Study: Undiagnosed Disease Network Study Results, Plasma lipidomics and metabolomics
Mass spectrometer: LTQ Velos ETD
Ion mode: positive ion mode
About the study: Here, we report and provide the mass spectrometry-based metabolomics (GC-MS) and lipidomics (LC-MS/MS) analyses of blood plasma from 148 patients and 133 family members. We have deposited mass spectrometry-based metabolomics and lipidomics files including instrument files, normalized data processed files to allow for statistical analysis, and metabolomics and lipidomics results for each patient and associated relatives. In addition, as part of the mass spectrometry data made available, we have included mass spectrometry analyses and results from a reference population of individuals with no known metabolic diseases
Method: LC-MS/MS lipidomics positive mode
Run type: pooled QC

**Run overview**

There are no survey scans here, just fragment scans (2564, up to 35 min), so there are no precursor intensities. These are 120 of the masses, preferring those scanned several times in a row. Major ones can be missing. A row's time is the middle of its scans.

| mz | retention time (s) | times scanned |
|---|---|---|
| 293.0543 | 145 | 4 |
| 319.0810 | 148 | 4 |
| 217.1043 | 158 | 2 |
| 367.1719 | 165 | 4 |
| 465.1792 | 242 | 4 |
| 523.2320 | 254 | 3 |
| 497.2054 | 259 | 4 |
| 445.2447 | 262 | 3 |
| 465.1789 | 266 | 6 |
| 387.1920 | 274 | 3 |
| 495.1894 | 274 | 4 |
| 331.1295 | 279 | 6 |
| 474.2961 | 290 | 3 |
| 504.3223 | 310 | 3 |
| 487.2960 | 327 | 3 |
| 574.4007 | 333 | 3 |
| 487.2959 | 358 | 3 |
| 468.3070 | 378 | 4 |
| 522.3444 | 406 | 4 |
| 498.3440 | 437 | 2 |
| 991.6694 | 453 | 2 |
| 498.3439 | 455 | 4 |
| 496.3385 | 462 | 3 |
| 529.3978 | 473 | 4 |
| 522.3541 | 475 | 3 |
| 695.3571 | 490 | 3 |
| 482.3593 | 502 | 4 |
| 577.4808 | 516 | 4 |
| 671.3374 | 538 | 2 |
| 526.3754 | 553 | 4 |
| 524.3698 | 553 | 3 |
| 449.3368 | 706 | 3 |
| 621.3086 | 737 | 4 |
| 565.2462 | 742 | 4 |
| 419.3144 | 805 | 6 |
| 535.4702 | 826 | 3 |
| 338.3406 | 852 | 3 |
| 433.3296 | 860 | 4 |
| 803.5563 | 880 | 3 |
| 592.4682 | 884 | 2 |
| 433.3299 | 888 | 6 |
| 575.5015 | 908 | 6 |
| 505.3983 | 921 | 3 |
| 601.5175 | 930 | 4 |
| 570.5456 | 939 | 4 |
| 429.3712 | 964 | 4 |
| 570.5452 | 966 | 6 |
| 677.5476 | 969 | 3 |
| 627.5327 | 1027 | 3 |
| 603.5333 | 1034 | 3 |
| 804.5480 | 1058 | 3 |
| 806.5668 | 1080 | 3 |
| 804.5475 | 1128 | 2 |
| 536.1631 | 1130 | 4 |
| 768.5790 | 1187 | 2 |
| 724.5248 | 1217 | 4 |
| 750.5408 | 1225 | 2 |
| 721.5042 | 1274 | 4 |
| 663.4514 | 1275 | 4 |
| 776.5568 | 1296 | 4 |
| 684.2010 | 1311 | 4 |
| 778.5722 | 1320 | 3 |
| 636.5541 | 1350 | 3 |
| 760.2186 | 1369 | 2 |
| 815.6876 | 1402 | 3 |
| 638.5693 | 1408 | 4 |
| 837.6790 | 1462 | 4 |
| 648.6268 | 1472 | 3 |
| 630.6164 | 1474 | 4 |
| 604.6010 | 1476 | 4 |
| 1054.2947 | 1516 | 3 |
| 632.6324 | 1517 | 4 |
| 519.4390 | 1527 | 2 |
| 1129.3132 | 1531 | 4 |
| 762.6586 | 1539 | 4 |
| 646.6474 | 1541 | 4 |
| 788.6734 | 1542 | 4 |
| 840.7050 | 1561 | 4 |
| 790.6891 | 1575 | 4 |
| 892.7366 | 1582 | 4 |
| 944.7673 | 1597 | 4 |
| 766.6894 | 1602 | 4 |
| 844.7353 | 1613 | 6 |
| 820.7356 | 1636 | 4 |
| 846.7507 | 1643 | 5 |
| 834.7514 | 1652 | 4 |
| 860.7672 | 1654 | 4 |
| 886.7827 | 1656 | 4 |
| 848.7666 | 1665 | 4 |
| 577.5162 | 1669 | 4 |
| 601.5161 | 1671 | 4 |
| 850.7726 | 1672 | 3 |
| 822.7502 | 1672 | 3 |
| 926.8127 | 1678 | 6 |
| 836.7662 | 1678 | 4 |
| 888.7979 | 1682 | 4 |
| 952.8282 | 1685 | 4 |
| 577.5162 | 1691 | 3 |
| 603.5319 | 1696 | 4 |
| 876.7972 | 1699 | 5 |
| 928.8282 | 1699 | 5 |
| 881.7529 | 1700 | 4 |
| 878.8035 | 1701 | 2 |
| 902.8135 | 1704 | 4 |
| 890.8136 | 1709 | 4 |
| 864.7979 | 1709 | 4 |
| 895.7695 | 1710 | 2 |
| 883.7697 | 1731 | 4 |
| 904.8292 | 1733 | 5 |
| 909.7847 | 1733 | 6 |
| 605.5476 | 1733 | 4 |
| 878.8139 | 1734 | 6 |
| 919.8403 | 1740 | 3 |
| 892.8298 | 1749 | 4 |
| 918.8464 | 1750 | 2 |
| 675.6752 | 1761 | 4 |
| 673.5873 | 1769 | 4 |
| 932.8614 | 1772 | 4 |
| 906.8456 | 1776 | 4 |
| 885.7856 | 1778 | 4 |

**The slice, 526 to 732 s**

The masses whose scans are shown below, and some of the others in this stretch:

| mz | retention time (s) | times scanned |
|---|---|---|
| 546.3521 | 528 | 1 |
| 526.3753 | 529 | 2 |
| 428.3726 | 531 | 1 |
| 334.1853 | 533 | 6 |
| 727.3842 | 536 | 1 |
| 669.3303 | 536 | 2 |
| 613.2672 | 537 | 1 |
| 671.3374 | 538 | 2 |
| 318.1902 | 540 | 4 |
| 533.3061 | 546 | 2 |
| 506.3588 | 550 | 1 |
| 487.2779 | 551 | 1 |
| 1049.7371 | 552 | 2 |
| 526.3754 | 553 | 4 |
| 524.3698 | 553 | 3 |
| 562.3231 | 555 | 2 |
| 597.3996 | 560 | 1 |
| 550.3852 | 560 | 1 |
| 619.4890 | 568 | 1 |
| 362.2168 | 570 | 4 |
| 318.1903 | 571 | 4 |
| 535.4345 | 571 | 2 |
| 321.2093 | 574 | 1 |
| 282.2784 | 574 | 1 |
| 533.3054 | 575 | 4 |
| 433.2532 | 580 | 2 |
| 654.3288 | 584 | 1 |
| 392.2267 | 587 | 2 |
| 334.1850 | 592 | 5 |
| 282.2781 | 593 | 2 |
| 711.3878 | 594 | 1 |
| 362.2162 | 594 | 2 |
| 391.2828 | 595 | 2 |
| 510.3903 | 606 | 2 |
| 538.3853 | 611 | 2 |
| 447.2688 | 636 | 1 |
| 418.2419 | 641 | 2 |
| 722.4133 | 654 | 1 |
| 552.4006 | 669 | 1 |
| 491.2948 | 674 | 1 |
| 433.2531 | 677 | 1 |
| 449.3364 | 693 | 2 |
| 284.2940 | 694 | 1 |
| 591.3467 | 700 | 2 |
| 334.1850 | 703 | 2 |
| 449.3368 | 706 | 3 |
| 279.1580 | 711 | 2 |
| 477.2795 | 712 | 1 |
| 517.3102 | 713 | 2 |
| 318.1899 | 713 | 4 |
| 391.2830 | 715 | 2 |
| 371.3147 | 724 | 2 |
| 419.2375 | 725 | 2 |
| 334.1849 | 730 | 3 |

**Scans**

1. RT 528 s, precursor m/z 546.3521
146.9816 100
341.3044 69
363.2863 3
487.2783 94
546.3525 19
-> Likely the lipid LPC 18:0 (C26H54NO7P, [M+Na]+). Confidence 0.74.
Peak assignments:
- m/z 546.3525 precursor
- m/z 487.2783 C23H45NaO7P+ (loss of C3H9N)
- m/z 341.3044 C21H41O3+
- m/z 146.9816 C2H5NaO4P+

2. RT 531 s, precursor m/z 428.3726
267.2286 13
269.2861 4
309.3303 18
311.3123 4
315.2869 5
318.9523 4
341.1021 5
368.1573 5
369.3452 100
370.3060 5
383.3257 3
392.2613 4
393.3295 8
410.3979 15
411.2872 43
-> Tentative composition C25H50NO4+.

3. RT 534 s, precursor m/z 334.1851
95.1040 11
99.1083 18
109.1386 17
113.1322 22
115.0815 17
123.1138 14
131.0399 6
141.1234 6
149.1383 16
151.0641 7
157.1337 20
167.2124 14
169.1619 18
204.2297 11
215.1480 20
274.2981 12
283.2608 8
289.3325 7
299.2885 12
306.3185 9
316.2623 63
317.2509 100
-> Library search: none. No confident formula. Low-mass fragments fit 157.1337 C8H17N2O+, 113.1322 C8H17+.

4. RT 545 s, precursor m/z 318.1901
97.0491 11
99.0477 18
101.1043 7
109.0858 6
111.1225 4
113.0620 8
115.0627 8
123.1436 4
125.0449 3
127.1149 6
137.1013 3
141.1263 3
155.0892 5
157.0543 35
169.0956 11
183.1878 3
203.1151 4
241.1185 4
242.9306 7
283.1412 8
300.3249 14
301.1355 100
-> Composition C15H28NO6+; not identified further. A better scan would help confirm this. Much of the strong signal is not assigned to this ion.

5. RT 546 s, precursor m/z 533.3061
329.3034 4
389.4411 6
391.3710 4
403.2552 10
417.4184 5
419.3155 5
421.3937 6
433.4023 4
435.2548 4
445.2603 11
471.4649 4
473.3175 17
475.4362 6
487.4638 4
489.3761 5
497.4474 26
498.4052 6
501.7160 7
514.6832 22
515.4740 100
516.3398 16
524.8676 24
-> Tentative composition C28H46NaO8+. A better scan would help confirm this. Much of the strong signal is not assigned to this ion.

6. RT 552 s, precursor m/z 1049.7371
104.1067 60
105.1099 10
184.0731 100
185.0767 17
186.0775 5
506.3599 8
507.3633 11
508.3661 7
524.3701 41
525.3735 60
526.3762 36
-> Tentative composition C52H109N2O14P2+. The selected precursor is its M+2 isotope peak. Confidence 0.58.

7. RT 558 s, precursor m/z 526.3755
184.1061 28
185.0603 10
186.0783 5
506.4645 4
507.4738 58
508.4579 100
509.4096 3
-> Composition C26H55NO7P+; not identified further. The selected precursor is its M+2 isotope peak.

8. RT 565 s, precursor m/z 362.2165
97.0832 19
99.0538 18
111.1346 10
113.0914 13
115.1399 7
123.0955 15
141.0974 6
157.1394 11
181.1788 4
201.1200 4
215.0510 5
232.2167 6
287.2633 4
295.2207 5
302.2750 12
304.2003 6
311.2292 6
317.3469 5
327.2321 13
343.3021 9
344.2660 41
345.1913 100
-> Composition C17H32NO7+; not identified further. A better scan would help confirm this.

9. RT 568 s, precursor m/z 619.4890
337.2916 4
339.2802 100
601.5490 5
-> Tentative composition C36H68NaO6+. A better scan would help confirm this.

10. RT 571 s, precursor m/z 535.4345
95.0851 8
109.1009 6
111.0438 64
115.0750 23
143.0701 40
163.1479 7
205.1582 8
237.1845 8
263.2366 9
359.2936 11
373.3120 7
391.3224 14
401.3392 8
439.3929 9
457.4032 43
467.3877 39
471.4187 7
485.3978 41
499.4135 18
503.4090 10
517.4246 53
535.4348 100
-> Tentative composition C33H59O5+. Confidence 0.75.
Peak assignments:
- m/z 535.4348 precursor
- m/z 517.4246 C33H57O4+ (loss of H2O)
- m/z 503.4090 C32H55O4+ (loss of CH4O)
- m/z 499.4135 C33H55O3+ (loss of 2 H2O)
- m/z 485.3978 C32H53O3+
- m/z 471.4187 C32H55O2+ (loss of CH2O2 + H2O)
- m/z 467.3877 C32H51O2+
- m/z 457.4032 C31H53O2+ (loss of C2H6O3)
- m/z 439.3929 C31H51O+
- m/z 401.3392 C27H45O2+
- m/z 359.2936 C24H39O2+
- m/z 263.2366 C18H31O+
- m/z 237.1845 C15H25O2+
- m/z 205.1582 C14H21O+
- m/z 163.1479 C12H19+
- m/z 143.0701 C7H11O3+
- m/z 115.0750 C6H11O2+
- m/z 111.0438 C6H7O2+
- m/z 109.1009 C8H13+
- m/z 95.0851 C7H11+

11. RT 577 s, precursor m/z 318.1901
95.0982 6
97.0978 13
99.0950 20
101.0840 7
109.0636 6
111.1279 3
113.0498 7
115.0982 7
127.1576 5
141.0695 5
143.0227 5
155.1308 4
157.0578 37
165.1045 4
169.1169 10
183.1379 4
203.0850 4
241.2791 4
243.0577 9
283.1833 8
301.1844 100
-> Composition C15H28NO6+; not identified further. A better scan would help confirm this. Much of the strong signal is not assigned to this ion.

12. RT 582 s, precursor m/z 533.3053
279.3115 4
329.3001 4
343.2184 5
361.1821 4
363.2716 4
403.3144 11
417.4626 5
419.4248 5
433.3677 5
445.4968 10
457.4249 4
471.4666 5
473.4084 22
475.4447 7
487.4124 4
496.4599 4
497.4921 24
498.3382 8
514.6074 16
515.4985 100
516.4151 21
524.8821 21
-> Tentative composition C28H46NaO8+. A better scan would help confirm this. Much of the strong signal is not assigned to this ion.

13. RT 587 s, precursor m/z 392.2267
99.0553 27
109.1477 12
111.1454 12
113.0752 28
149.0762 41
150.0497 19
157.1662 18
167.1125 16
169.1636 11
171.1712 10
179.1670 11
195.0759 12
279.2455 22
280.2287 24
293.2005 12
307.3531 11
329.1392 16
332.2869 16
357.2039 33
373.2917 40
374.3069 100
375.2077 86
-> Tentative composition C18H34NO8+. A better scan would help confirm this.

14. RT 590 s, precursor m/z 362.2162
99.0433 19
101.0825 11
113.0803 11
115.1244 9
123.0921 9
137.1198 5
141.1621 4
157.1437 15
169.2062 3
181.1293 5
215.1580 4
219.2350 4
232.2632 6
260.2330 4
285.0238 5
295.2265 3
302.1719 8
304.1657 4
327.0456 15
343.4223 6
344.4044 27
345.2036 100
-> Composition C17H32NO7+; not identified further. A better scan would help confirm this.

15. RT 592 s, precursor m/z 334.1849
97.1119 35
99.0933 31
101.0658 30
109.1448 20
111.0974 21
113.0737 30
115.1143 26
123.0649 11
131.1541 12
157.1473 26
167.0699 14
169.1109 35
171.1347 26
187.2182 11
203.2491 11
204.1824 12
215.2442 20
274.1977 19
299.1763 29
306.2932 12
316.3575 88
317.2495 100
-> Composition C15H28NO7+; not identified further. A better scan would help confirm this. Much of the strong signal is not assigned to this ion.

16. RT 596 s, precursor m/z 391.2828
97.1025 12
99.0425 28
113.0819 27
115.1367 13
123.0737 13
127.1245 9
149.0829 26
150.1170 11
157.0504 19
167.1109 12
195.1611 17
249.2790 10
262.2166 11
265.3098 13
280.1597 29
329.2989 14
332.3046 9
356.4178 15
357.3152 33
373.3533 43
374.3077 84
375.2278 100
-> Composition C24H39O4+; not identified further. A better scan would help confirm this.

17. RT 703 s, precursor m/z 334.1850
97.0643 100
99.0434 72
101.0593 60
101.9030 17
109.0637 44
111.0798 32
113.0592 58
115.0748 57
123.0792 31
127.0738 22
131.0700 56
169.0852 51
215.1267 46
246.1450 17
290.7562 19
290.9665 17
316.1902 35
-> Tentative composition C15H28NO7+. The call may need more than this one scan. Confidence 0.81.
Peak assignments:
- m/z 215.1267 C11H19O4+
- m/z 169.0852 C9H13O3+
- m/z 131.0700 C6H11O3+
- m/z 123.0792 C8H11O+
- m/z 115.0748 C6H11O2+
- m/z 113.0592 C6H9O2+
- m/z 111.0798 C7H11O+
- m/z 109.0637 C7H9O+
- m/z 101.0593 C5H9O2+
- m/z 99.0434 C5H7O2+
- m/z 97.0643 C6H9O+

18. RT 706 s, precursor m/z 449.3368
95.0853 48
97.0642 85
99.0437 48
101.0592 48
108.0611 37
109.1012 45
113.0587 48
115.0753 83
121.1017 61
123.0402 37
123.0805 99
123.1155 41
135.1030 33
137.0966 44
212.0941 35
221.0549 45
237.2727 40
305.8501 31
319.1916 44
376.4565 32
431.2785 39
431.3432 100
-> Tentative composition C26H45N2O4+. A better scan would help confirm this. Confidence 0.76.
Peak assignments:
- m/z 212.0941 C13H12N2O+•
- m/z 137.0966 C9H13O+
- m/z 135.1030 C9H13N+•
- m/z 123.1155 C9H15+
- m/z 123.0805 C8H11O+
- m/z 123.0402 C2H7N2O4+
- m/z 121.1017 C9H13+
- m/z 115.0753 C6H11O2+
- m/z 113.0587 C6H9O2+
- m/z 109.1012 C8H13+
- m/z 101.0592 C5H9O2+
- m/z 99.0437 C5H7O2+
- m/z 97.0642 C6H9O+
- m/z 95.0853 C7H11+

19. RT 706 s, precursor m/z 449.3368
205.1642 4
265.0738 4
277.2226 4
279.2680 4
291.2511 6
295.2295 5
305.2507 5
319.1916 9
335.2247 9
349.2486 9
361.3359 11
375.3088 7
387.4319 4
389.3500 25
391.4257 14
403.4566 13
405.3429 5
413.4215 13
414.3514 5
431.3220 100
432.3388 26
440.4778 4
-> Tentative composition C26H45N2O4+. A better scan would help confirm this.

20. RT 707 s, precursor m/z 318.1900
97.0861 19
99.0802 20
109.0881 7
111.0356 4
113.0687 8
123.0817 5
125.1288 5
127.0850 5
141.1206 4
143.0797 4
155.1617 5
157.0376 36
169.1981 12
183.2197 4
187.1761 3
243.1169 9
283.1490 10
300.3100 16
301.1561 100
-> Composition C15H28NO6+; not identified further. A better scan would help confirm this. Much of the strong signal is not assigned to this ion.

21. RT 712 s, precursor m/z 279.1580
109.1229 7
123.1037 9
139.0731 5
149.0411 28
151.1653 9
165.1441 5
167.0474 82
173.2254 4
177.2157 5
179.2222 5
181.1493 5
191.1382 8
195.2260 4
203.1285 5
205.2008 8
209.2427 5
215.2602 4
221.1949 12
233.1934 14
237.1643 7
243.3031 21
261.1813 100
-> Composition C16H23O4+; not identified further. A better scan would help confirm this. Much of the strong signal is not assigned to this ion.

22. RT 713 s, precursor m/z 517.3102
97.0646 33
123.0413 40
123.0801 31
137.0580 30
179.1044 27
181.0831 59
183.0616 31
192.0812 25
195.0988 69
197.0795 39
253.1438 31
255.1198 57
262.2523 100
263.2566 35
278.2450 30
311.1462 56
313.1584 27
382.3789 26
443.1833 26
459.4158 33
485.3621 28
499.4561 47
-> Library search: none. No confident formula. Low-mass fragments fit 123.0801 C8H11O+, 97.0646 C6H9O+.

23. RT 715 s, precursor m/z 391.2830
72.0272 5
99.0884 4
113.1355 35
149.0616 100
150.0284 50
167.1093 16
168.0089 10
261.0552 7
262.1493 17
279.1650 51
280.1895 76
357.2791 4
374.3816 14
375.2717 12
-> Tentative composition C24H39O4+. Much of the strong signal is not assigned to this ion.

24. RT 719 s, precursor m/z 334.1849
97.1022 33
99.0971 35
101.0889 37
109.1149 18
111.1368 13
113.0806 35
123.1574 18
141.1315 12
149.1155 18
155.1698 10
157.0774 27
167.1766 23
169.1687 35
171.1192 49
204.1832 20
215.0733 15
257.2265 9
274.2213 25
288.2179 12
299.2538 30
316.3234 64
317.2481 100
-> Composition C15H28NO7+; not identified further. A better scan would help confirm this. Much of the strong signal is not assigned to this ion.

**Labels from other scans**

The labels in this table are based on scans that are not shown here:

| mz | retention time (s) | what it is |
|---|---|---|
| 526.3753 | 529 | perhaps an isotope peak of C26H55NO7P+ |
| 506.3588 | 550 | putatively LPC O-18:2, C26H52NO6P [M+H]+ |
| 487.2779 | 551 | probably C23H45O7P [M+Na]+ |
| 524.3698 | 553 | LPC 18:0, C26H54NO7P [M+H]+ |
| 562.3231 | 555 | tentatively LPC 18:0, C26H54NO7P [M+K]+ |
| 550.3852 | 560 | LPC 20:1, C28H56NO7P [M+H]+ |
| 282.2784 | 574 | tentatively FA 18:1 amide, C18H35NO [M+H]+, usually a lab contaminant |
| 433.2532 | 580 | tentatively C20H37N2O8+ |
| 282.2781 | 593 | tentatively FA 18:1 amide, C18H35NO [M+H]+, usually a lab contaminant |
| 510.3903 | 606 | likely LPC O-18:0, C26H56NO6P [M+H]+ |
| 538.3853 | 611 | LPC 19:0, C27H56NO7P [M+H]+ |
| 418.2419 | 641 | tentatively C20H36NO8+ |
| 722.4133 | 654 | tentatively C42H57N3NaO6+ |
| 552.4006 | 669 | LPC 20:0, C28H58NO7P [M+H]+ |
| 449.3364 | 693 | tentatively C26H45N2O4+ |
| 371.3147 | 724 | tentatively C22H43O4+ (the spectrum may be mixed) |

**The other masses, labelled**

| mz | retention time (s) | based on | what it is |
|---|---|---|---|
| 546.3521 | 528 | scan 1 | likely LPC 18:0, C26H54NO7P [M+Na]+ |
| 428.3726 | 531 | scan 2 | tentatively C25H50NO4+ |
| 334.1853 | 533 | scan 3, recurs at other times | unassigned (perhaps background, or a peak's tail) |
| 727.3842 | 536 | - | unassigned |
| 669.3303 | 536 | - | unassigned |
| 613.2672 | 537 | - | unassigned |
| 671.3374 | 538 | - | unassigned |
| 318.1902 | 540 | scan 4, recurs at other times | probably C15H28NO6+ (the spectrum may be mixed) (perhaps background, or a peak's tail) |
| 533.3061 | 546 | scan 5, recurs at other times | tentatively C28H46NaO8+ (the spectrum may be mixed) (perhaps background, or a peak's tail) |
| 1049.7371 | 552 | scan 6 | perhaps an isotope peak of C52H109N2O14P2+ |
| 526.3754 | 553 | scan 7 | perhaps an isotope peak of C26H55NO7P+ |
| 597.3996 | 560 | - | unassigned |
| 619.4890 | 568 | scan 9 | tentatively C36H68NaO6+ |
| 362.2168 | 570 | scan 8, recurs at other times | probably C17H32NO7+ (perhaps background, or a peak's tail) |
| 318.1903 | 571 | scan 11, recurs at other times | probably C15H28NO6+ (the spectrum may be mixed) (perhaps background, or a peak's tail) |
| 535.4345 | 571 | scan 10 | tentatively C33H59O5+ |
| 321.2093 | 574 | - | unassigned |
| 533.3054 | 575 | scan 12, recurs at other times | tentatively C28H46NaO8+ (the spectrum may be mixed) (perhaps background, or a peak's tail) |
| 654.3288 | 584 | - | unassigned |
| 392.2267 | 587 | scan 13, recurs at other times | tentatively C18H34NO8+ (perhaps background, or a peak's tail) |
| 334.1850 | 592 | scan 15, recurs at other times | probably C15H28NO7+ (the spectrum may be mixed) (perhaps background, or a peak's tail) |
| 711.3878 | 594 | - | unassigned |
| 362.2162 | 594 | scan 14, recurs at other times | probably C17H32NO7+ (perhaps background, or a peak's tail) |
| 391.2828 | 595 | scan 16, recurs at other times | probably C24H39O4+ (perhaps background, or a peak's tail) |
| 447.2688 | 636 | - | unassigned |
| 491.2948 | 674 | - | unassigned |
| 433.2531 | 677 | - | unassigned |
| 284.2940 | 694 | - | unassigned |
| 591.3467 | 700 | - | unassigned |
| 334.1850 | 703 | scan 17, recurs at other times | tentatively C15H28NO7+ (perhaps background, or a peak's tail) |
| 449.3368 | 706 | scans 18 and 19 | tentatively C26H45N2O4+ |
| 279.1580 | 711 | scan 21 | probably C16H23O4+ (the spectrum may be mixed) |
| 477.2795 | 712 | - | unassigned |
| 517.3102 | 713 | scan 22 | unassigned |
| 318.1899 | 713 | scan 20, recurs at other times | probably C15H28NO6+ (the spectrum may be mixed) (perhaps background, or a peak's tail) |
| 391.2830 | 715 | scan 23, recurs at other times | tentatively C24H39O4+ (the spectrum may be mixed) (perhaps background, or a peak's tail) |
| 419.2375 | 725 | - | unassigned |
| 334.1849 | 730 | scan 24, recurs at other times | probably C15H28NO7+ (the spectrum may be mixed) (perhaps background, or a peak's tail) |